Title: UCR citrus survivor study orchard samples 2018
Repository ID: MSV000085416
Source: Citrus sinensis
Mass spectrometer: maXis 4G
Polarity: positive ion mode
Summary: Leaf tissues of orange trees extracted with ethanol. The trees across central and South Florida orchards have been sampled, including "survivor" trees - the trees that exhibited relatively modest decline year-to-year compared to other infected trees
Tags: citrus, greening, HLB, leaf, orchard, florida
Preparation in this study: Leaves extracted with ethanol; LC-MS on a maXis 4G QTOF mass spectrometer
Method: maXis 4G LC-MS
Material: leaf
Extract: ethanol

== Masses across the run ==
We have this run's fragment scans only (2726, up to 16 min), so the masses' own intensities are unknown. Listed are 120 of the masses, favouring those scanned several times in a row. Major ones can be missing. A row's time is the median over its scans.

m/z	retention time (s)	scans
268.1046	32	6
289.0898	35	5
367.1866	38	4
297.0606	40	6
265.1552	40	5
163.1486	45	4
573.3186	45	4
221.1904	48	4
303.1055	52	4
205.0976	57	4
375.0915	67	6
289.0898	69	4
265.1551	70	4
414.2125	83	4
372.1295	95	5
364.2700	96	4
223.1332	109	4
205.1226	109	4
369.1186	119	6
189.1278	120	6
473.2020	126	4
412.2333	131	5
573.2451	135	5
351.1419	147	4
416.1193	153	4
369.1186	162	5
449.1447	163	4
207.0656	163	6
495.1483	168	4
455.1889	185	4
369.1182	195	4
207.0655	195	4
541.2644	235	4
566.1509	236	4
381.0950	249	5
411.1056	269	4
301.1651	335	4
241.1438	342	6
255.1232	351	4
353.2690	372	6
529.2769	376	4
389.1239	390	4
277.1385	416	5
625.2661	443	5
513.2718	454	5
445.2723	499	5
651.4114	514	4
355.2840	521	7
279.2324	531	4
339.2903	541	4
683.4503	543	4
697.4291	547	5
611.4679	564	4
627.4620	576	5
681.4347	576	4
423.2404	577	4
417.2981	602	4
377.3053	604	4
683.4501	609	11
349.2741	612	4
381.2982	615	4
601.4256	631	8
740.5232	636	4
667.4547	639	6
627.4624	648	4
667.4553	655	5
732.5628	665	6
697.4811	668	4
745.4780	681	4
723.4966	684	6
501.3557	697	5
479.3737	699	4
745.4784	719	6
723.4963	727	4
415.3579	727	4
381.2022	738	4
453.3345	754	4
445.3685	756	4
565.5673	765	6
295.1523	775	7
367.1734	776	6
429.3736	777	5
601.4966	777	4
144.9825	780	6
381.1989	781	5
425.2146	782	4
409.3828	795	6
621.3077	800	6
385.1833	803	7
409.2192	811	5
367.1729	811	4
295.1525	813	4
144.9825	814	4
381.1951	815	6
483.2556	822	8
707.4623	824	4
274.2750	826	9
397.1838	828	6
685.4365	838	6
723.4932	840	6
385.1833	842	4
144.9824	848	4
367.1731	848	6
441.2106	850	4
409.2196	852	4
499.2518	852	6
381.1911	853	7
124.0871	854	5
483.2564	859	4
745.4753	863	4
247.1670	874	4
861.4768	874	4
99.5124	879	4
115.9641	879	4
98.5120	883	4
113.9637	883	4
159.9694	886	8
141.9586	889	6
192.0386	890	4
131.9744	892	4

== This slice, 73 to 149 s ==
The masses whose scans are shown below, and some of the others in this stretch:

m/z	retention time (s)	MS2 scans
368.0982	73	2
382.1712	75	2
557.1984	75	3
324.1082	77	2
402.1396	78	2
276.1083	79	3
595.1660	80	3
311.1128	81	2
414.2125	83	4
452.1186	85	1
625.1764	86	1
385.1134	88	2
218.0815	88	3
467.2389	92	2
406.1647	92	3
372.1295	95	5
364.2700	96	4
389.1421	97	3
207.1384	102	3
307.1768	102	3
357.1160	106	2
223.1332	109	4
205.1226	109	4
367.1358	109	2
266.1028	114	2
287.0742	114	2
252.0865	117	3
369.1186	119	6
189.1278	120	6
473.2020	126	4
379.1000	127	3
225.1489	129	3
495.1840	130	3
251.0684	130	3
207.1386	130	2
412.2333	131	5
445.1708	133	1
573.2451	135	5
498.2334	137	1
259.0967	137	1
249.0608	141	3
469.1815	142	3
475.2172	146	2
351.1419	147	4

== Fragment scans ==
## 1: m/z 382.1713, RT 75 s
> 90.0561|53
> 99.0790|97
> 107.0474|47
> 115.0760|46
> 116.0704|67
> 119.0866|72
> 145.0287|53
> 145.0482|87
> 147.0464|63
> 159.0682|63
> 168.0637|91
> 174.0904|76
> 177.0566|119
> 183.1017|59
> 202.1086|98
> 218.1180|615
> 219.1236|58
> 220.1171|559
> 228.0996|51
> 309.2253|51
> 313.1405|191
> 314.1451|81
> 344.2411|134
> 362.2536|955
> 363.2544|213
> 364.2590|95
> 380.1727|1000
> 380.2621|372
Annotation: Composition C15H28NO10+; not identified further. A better scan would help confirm this. Much of the strong signal is not assigned to this ion.

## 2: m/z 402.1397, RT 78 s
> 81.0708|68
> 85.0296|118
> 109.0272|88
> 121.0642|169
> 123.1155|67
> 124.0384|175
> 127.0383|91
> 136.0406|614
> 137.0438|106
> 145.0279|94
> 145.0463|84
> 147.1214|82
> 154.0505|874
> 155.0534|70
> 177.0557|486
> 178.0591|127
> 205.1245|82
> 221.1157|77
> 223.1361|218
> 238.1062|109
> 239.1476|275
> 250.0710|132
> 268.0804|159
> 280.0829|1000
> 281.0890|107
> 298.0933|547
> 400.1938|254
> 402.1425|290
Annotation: Likely formula C17H23NO10 ([M+H]+, ion C17H24NO10+).
Candidates for C17H23NO10 [M+H]+, with the chance of each: CC(C)(OC1OC(COC(=O)c2cc(N)ccc2O)C(O)C(O)C1O)C(=O)O (in silico): 0.16; CC(CC(=O)O)OC1OC(COC(=O)c2cc(N)ccc2O)C(O)C(O)C1O (in silico): 0.03; something else: 0.81
Fragment ions: 402.1425 C17H24NO10+ (precursor); 298.0933 C13H16NO7+; 280.0829 C13H14NO6+; 250.0710 C12H12NO5+; 177.0557 C10H9O3+; 154.0505 C7H8NO3+; 145.0279 C9H5O2+; 127.0383 C6H7O3+; 121.0642 C8H9O+; 81.0708 C6H9+

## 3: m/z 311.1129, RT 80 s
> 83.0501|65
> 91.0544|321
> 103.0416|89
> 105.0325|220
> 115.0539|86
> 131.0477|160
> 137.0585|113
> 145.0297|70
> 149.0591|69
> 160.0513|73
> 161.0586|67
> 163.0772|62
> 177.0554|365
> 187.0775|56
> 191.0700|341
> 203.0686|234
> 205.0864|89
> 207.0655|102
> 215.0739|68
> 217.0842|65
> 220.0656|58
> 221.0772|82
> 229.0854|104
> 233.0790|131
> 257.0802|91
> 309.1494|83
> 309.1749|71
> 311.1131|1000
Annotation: Composition C15H19O7+; not identified further. A better scan would help confirm this.

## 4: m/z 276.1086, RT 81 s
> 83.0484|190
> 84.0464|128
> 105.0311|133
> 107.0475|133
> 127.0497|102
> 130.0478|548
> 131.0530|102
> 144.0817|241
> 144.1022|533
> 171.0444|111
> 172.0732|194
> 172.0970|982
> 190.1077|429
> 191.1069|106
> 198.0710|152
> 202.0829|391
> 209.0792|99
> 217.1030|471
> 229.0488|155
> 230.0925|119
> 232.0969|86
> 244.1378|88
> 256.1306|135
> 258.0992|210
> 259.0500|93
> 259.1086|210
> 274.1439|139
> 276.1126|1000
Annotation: Composition C11H18NO7+; not identified further. A better scan would help confirm this.

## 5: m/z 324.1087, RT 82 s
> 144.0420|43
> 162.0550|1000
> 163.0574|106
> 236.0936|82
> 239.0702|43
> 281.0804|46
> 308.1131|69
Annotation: Likely formula C15H17NO7 ([M+H]+, ion C15H18NO7+).
Fragment ions: 162.0550 C9H8NO2+

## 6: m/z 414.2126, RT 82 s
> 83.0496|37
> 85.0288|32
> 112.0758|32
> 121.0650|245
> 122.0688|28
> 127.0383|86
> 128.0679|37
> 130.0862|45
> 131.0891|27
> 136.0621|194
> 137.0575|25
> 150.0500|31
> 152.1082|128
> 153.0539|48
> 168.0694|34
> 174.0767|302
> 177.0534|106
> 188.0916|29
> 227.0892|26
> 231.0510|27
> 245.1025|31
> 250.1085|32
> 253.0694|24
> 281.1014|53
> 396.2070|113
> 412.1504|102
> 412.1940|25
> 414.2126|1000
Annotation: Fragments with one fitting formula: 136.0621 C5H6N5+, 130.0862 C6H12NO2+, 121.0650 C8H9O+, 112.0758 C6H10NO+, 85.0288 C4H5O2+, 83.0496 C5H7O+.

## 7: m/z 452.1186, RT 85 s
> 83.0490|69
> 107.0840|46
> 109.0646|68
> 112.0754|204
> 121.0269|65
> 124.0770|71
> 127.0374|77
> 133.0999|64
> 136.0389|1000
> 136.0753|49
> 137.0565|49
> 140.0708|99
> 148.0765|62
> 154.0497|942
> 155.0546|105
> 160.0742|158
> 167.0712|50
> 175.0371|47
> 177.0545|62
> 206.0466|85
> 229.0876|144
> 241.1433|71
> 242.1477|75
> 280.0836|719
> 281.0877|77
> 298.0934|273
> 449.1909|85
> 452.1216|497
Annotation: Likely formula C20H21NO11 ([M+H]+, ion C20H22NO11+).
Candidates for C20H21NO11 [M+H]+, with the chance of each: Yokonoside, O=C(O)c1cc(O)ccc1NC(=O)c1cc(O)ccc1OC1OC(CO)C(O)C(O)C1O: 0.29; something else: 0.71
Fragment ions: 452.1216 C20H22NO11+ (precursor); 298.0934 C13H16NO7+; 177.0545 C10H9O3+; 167.0712 C9H11O3+; 154.0497 C7H8NO3+; 148.0765 C9H10NO+; 140.0708 C7H10NO2+; 136.0753 C8H10NO+; 136.0389 C7H6NO2+; 112.0754 C6H10NO+; 109.0646 C7H9O+; 83.0490 C5H7O+

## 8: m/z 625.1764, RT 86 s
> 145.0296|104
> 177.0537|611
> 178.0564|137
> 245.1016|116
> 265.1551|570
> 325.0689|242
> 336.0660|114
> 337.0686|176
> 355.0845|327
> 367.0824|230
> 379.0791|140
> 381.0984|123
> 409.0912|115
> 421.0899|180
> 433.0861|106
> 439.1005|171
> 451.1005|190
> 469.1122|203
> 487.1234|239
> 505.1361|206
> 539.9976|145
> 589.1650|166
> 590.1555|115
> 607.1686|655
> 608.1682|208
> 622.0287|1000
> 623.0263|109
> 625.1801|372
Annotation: Composition C28H33O16+; not identified further. A better scan would help confirm this.

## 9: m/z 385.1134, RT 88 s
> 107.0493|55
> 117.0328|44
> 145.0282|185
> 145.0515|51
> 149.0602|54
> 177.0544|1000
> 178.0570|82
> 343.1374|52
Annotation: Likely formula C17H20O10 ([M+H]+, ion C17H21O10+).
Candidates for C17H20O10 [M+H]+, with the chance of each: COC(=O)C=Cc1ccc(OC2OC(C(=O)O)C(O)C(O)C2O)c(OC)c1 (in silico): 0.16; something else: 0.84
Fragment ions: 177.0544 C10H9O3+; 149.0602 C9H9O2+; 145.0282 C9H5O2+; 117.0328 C8H5O+; 107.0493 C7H7O+

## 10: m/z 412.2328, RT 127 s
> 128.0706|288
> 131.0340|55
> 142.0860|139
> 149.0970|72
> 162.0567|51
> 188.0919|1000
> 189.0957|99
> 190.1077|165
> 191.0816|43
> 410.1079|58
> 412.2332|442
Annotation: Best ion formula, uncertain: C21H34NO7+. A better scan would help confirm this.
Candidates for C21H33NO7 [M+H]+, with the chance of each: C=C(CC(=O)OCCCCCCCC)C(=O)OC(C)C(=O)N1CCCC1C(=O)O: 0.10; C=C(CC(=O)OCCCCCCCC)C(=O)OC(C)C(=O)OC(=O)C1CCCN1: 0.03; something else: 0.87
Fragment ions: 412.2332 C21H34NO7+ (precursor); 190.1077 C8H16NO4+; 188.0919 C8H14NO4+; 149.0970 C10H13O+; 142.0860 C7H12NO2+; 131.0340 C5H7O4+; 128.0706 C6H10NO2+

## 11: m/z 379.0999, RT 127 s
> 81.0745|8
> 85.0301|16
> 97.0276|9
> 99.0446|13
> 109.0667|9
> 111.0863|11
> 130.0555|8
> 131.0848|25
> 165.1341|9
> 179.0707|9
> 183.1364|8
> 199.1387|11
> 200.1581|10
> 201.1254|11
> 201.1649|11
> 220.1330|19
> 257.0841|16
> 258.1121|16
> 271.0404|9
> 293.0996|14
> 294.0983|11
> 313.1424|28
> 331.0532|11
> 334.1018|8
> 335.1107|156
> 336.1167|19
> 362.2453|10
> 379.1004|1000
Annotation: Best ion formula, uncertain: C16H20NaO9+.
Fragment ions: 379.1004 C16H20NaO9+ (precursor); 335.1107 C15H20NaO7+ (loss of CO2); 293.0996 C13H18NaO6+ (loss of C3H2O3); 201.1254 C12H18NaO+; 179.0707 C10H11O3+; 131.0848 C10H11+; 99.0446 C5H7O2+; 97.0276 C5H5O2+

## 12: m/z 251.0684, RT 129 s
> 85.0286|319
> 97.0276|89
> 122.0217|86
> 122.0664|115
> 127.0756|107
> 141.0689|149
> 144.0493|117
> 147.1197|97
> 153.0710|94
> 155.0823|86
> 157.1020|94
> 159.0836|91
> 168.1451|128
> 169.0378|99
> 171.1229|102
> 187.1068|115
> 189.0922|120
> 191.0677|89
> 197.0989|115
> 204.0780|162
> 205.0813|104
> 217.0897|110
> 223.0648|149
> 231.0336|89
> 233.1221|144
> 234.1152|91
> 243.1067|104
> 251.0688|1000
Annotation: Fragments with one fitting formula: 155.0823 C7H11N2O2+, 127.0756 C7H11O2+, 85.0286 C4H5O2+.

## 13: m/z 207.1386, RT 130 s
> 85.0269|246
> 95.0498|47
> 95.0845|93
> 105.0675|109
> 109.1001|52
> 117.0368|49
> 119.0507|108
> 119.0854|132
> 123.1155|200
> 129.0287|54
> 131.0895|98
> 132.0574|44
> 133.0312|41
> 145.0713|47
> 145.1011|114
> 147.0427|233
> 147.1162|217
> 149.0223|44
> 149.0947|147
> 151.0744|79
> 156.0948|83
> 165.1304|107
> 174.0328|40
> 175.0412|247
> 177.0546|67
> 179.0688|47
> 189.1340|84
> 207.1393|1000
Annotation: Composition C13H19O2+; not identified further. A better scan would help confirm this.

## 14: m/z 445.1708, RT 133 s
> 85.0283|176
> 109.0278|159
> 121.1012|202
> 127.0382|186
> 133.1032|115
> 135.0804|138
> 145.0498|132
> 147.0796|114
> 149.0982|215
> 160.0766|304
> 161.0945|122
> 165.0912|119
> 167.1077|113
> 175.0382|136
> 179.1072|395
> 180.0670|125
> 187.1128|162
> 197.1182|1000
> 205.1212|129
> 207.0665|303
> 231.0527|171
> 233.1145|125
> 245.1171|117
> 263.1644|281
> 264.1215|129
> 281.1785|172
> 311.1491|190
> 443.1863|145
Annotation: Likely formula C20H28O11 ([M+H]+, ion C20H29O11+). A better scan would help confirm this.
Fragment ions: 311.1491 C16H23O6+; 263.1644 C16H23O3+; 245.1171 C15H17O3+; 197.1182 C11H17O3+; 187.1128 C13H15O+; 179.1072 C11H15O2+; 175.0382 C10H7O3+; 167.1077 C10H15O2+; 165.0912 C10H13O2+; 145.0498 C6H9O4+; 135.0804 C9H11O+; 127.0382 C6H7O3+; 121.1012 C9H13+; 109.0278 C6H5O2+; 85.0283 C4H5O2+

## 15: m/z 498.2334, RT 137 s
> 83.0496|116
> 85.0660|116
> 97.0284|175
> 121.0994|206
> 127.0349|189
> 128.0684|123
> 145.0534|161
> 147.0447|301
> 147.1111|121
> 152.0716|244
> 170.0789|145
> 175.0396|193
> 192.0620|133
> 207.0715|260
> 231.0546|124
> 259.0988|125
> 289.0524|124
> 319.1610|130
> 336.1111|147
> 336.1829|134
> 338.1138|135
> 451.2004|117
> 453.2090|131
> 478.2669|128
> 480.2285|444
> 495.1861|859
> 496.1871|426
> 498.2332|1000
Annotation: Best ion formula, uncertain: C24H36NO10+. A better scan would help confirm this.

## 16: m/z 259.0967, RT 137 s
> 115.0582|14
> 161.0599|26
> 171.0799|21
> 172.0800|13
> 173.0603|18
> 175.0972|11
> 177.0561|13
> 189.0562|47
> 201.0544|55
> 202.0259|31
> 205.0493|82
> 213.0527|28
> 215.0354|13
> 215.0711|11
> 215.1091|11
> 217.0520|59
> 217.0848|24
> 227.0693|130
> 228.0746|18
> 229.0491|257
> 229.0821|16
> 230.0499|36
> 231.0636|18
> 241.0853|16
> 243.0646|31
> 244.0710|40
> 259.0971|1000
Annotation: Likely formula C15H14O4 ([M+H]+, ion C15H15O4+). A better scan would help confirm this.
Candidates for C15H14O4 [M+H]+, with the chance of each: 5-Methoxyseselin, COc1cc2c(c3oc(=O)ccc13)C=CC(C)(C)O2: 0.14; Xanthoxyletin, COc1c2c(cc3oc(=O)ccc13)OC(C)(C)C=C2: 0.11; Alloxanthoxyletin, COc1cc2oc(=O)ccc2c2c1C=CC(C)(C)O2: 0.06; 4-methoxy-8,8-dimethylpyrano[2,3-f]chromen-2-one, COc1cc(=O)oc2c3c(ccc12)OC(C)(C)C=C3: 0.03; something else: 0.66
Fragment ions: 259.0971 C15H15O4+ (precursor); 243.0646 C14H11O4+ (loss of CH4); 241.0853 C15H13O3+ (loss of H2O); 229.0491 C13H9O4+ (loss of C2H6); 215.0711 C13H11O3+ (loss of C2H4O); 205.0493 C11H9O4+ (loss of C4H6); 202.0259 C11H6O4+•; 201.0544 C12H9O3+ (loss of C3H6O); 173.0603 C11H9O2+ (loss of C4H6O2); 171.0799 C12H11O+ (loss of C3H4O3); 161.0599 C10H9O2+ (loss of C5H6O2)

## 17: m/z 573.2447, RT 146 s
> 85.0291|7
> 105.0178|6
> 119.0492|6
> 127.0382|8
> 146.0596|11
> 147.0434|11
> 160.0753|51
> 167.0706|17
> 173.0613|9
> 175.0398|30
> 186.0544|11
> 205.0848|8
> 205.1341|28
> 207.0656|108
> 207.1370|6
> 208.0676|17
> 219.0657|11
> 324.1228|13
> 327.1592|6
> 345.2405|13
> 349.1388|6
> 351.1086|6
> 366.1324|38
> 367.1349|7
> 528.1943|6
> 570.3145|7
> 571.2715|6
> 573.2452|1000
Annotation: Likely formula C29H36N2O10 ([M+H]+, ion C29H37N2O10+).
Fragment ions: 573.2452 C29H37N2O10+ (precursor); 366.1324 C18H22O8+•; 351.1086 C17H19O8+; 349.1388 C17H21N2O6+; 327.1592 C20H23O4+; 324.1228 C19H18NO4+; 219.0657 C12H11O4+; 207.0656 C11H11O4+; 205.1341 C12H17N2O+; 186.0544 C11H8NO2+; 175.0398 C10H7O3+; 167.0706 C9H11O3+; 160.0753 C10H10NO+; 147.0434 C9H7O2+; 146.0596 C9H8NO+; 127.0382 C6H7O3+; 119.0492 C8H7O+; 105.0178 C3H5O4+; 85.0291 C4H5O2+

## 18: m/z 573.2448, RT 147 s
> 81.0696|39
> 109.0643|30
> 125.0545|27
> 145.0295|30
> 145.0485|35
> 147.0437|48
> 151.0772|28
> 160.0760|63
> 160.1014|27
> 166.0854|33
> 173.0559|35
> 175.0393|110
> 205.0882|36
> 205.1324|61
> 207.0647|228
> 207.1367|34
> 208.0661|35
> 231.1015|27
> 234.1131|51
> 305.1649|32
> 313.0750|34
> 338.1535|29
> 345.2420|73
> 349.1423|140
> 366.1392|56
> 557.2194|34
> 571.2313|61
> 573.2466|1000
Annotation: Best ion formula, uncertain: C29H37N2O10+. A better scan would help confirm this.
Fragment ions: 573.2466 C29H37N2O10+ (precursor); 366.1392 C14H24NO10+; 345.2420 C22H33O3+; 305.1649 C20H21N2O+; 234.1131 C13H16NO3+; 231.1015 C14H15O3+; 207.0647 C11H11O4+; 205.0882 C15H11N+•; 175.0393 C10H7O3+; 173.0559 C6H9N2O4+; 160.0760 C10H10NO+; 147.0437 C9H7O2+; 145.0295 C9H5O2+; 109.0643 C7H9O+; 81.0696 C6H9+

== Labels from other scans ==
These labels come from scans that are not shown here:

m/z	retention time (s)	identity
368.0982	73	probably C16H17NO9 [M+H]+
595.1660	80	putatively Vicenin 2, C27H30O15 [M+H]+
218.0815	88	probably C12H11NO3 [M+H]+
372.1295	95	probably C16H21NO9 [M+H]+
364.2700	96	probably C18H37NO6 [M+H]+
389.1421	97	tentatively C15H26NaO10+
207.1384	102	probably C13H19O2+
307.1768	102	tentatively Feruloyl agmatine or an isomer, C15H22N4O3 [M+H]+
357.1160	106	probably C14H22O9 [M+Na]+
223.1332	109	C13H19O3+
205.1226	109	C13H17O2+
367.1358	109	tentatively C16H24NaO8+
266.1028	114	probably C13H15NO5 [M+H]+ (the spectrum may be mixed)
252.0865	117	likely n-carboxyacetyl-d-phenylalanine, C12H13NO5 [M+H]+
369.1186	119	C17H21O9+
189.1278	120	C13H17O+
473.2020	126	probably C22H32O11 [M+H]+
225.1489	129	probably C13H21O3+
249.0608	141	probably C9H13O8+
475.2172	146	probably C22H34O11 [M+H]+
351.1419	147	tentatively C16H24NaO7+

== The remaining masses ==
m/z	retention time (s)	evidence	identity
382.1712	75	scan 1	probably C15H28NO10+ (the spectrum may be mixed)
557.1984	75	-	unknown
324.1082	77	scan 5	probably C15H17NO7 [M+H]+
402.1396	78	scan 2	probably C17H23NO10 [M+H]+
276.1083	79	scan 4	probably C11H18NO7+
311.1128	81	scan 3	probably C15H19O7+
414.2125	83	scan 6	unknown
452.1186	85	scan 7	probably C20H21NO11 [M+H]+
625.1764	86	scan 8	probably C28H33O16+
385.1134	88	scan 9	probably C17H20O10 [M+H]+
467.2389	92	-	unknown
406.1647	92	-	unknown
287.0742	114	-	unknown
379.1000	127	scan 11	tentatively C16H20NaO9+
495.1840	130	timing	probably [M+Na]+ of the molecule that gives 473.2020 (C22H32O11)
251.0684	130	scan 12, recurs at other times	unknown (perhaps background, or a peak's tail)
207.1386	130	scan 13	probably C13H19O2+
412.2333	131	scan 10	tentatively C21H34NO7+
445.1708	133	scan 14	probably C20H28O11 [M+H]+
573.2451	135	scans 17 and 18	probably C29H36N2O10 [M+H]+
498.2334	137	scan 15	tentatively C24H36NO10+
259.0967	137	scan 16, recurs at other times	probably C15H14O4 [M+H]+ (perhaps background, or a peak's tail)
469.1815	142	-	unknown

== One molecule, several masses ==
- At 126 s, 2 masses probably come from one molecule, C22H32O11: 473.2020 [M+H]+ and 495.1840 [M+Na]+.